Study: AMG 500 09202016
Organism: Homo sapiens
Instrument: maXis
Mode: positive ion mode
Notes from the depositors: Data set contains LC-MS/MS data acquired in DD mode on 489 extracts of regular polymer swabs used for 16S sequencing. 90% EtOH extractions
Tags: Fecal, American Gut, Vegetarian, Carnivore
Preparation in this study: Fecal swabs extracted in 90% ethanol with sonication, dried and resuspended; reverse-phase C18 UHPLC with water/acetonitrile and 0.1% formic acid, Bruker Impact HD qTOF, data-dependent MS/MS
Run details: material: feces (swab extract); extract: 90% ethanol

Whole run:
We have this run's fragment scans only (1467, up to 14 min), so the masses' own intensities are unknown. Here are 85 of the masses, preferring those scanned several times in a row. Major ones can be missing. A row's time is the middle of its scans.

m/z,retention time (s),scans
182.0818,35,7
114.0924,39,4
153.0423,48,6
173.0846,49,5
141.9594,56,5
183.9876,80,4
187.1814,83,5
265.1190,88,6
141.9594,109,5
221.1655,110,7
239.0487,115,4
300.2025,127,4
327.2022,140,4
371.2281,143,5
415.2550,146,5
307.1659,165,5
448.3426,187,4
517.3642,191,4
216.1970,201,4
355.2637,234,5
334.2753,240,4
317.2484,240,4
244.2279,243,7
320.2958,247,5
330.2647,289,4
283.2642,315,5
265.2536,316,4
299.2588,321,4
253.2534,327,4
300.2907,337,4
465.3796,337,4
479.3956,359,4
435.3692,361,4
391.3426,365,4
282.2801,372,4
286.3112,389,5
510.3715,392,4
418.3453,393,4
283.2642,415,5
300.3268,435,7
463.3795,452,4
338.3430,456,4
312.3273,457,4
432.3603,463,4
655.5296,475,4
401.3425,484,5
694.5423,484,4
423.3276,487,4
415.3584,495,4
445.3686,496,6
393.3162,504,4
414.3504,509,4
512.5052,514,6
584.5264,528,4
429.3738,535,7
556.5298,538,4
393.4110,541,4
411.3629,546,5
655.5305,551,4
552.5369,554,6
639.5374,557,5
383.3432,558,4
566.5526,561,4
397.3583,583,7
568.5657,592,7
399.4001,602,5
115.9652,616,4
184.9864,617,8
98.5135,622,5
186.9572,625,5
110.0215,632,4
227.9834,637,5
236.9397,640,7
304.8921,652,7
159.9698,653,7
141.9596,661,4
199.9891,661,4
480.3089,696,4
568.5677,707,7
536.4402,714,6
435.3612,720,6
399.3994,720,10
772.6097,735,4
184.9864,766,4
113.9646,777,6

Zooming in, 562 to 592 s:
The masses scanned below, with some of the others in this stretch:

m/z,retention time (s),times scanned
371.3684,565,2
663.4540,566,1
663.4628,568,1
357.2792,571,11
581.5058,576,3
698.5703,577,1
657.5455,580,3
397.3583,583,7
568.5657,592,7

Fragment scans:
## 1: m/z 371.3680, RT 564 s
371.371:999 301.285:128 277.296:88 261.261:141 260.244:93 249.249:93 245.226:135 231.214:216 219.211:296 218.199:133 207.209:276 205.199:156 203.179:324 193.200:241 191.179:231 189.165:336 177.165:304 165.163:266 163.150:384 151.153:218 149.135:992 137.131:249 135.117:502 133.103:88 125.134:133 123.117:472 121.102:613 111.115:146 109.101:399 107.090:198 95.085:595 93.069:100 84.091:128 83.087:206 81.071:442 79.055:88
The ion is C27H47+. A better scan would help confirm this.

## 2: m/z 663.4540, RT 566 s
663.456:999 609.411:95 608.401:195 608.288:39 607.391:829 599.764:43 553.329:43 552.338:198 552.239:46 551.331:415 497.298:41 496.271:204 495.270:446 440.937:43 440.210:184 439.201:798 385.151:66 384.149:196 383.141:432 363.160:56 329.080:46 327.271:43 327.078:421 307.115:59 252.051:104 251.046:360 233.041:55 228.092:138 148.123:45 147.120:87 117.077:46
[M+H]+ of C42H63O4P, probably Tris(2,4-di-tert-butylphenyl)phosphate, CC(C)(C)c1ccc(OP(=O)(Oc2ccc(C(C)(C)C)cc2C(C)(C)C)Oc2ccc(C(C)(C)C)cc2C(C)(C)C)c(C(C)(C)C)c1.

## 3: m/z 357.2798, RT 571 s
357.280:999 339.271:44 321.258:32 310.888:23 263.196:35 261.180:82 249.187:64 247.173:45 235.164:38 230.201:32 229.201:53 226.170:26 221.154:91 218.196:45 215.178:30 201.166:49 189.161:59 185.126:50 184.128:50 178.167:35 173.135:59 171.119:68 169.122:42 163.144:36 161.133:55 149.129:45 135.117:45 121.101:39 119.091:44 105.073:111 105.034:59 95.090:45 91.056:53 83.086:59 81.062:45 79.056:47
The ion is C24H37O2+.

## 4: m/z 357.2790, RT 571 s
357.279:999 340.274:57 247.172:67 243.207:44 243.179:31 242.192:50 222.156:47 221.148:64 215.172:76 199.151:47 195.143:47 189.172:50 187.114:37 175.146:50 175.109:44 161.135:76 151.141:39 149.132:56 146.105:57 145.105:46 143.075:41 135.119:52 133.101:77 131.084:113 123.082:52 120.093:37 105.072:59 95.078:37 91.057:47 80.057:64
The ion is C24H37O2+. A better scan would help confirm this.

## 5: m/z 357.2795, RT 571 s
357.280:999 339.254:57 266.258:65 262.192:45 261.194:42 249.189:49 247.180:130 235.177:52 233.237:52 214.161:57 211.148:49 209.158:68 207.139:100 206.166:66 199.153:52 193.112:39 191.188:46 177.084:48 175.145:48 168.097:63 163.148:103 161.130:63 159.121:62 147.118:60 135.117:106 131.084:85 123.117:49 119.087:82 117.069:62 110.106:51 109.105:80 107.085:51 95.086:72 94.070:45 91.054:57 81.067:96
The ion is C24H37O2+.

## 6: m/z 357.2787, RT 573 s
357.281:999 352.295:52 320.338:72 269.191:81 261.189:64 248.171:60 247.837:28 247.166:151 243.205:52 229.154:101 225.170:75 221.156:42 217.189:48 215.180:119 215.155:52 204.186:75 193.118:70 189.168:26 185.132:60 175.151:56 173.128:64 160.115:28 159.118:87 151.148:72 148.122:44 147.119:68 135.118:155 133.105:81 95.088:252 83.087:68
Ion formula probably C24H37O2+.

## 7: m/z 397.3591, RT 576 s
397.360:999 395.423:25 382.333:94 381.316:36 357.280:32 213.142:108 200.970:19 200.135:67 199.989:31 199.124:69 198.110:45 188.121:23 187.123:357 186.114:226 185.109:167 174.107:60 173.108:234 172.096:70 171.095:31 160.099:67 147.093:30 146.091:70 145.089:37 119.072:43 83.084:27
Ion formula probably C27H45N2+.

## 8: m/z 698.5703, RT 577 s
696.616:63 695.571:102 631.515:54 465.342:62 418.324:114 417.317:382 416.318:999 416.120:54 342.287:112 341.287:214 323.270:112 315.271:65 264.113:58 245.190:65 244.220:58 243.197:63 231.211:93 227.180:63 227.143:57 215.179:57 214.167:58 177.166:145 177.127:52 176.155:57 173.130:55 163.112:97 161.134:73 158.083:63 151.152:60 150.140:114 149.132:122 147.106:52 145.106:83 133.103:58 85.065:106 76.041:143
Ion formula probably C44H76NO5+. A better scan would help confirm this. Confidence 0.77.
Fragment ions:
76.041: C2H6NO2+
85.065: C5H9O+
133.103: C10H13+
149.132: C11H17+
158.083: C7H12NO3+
161.134: C12H17+
163.112: C11H15O+
177.166: C13H21+
227.143: C16H19O+
227.180: C17H23+
243.197: C14H27O3+
315.271: C22H35O+
341.287: C24H37O+
416.318: C26H42NO3+
631.515: C43H67O3+
Candidates for C44H75NO5 [M+H]+, with the chance of each:
28% CCCCCCCCC=CCCCCCCCC(=O)OC1CCC2(C)C(CCC3C2CCC2(C)C(C(C)CCC(=O)NCC(=O)O)CCC32)C1
72% something else

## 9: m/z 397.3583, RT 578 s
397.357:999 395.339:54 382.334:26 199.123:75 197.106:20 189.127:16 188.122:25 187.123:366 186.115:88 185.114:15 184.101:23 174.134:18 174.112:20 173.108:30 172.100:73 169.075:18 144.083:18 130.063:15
Fragments with one fitting formula: 173.108 C11H13N2+. Candidate ion formulas, none certain: C27H45N2+ 0.38.

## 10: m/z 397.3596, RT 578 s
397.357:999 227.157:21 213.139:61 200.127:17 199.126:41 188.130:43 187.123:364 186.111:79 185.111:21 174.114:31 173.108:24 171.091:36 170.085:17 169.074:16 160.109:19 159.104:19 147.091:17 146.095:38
Fragments with one fitting formula: 174.114 C8H16NO3+, 173.108 C11H13N2+.

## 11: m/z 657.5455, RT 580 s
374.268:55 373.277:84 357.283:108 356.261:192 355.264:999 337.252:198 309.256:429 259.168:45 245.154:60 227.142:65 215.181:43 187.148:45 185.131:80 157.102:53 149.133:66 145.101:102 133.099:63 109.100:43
Ion C42H73O5+, likely [M+H]+ of C42H72O5; structure open. A better scan would help confirm this. Confidence 0.80.
Fragment ions:
145.101: C11H13+
149.133: C11H17+
157.102: C12H13+
215.181: C16H23+
245.154: C16H21O2+
355.264: C24H35O2+
357.283: C24H37O2+
373.277: C24H37O3+
Candidates for C42H72O5 [M+H]+, with the chance of each:
11% CCCCCCCCCCCCCCCCCC(=O)OC1CCC2(C)C(CCC3C2CC(=O)C2(C)C(C(C)CCC(=O)O)CCC32)C1 (in silico)
89% something else

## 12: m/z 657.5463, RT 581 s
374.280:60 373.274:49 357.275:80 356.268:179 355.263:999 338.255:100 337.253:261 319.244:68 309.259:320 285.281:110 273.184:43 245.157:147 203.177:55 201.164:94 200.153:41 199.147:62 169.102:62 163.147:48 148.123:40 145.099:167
Ion C42H73O5+, likely [M+H]+ of C42H72O5; structure open. Confidence 0.82.
Fragment ions:
169.102: C13H13+
201.164: C15H21+
285.281: C18H37O2+
309.259: C23H33+
319.244: C24H31+
337.253: C24H33O+
355.263: C24H35O2+
373.274: C24H37O3+
Candidates for C42H72O5 [M+H]+, with the chance of each:
15% CCCCCCCCCCCCCCCCCC(=O)OC1CCC2(C)C(CCC3C2CC(=O)C2(C)C(C(C)CCC(=O)O)CCC32)C1 (in silico)
3% CCCCCCC(O)CC=CCCCCCCCCOC(=O)CCC(C)C1CCC2C3CCC4CC(O)CCC4(C)C3CC(=O)C12C (in silico)
82% something else

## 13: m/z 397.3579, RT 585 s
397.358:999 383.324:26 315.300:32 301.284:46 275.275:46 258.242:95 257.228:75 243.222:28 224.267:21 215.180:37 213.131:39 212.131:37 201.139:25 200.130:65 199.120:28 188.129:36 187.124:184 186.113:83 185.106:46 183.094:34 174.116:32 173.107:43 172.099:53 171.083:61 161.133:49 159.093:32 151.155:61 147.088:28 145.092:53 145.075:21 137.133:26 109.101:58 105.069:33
Fragments with one fitting formula: 173.107 C11H13N2+, 161.133 C12H17+, 137.133 C10H17+, 109.101 C8H13+.

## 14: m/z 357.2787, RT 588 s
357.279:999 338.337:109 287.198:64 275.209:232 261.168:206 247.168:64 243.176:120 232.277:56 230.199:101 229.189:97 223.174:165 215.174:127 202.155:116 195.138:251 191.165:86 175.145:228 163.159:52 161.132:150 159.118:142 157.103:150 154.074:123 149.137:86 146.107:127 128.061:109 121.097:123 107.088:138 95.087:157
Ion formula probably C24H37O2+. A better scan would help confirm this.

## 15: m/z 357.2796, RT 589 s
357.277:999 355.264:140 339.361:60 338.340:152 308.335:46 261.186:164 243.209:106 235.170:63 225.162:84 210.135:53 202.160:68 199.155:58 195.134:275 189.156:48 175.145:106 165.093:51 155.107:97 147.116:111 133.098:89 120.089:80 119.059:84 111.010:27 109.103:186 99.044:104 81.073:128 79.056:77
Fragments with one fitting formula: 165.093 C10H13O2+, 133.098 C5H13N2O2+.

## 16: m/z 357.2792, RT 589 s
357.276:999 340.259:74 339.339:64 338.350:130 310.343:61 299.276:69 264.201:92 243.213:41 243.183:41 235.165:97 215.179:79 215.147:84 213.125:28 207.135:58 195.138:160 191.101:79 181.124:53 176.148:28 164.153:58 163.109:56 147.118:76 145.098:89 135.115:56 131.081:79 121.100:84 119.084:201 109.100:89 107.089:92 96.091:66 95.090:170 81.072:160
Fragments with one fitting formula: 147.118 C11H15+, 145.098 C6H13N2O2+, 131.081 C5H11N2O2+.

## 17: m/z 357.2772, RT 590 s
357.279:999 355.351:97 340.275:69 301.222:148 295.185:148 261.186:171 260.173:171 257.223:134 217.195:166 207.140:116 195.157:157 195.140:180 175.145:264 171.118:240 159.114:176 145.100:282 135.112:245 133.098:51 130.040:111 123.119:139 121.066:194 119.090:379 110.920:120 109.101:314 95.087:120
Fragments with one fitting formula: 133.098 C5H13N2O2+, 130.040 C7H4N3+, 121.066 C8H9O+, 109.101 C8H13+, 95.087 C7H11+.

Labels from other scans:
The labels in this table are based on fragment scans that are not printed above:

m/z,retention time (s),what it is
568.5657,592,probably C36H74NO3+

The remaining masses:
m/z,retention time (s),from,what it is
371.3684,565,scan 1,probably C27H47+
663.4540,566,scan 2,"likely Tris(2,4-di-tert-butylphenyl)phosphate, C42H63O4P [M+H]+, usually a lab contaminant"
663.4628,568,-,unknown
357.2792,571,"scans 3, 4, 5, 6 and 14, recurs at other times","probably C24H37O2+ (perhaps background, or a peak's tail)"
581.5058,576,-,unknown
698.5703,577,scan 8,tentatively C44H76NO5+
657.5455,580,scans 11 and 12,probably C42H72O5 [M+H]+
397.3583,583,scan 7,tentatively C27H45N2+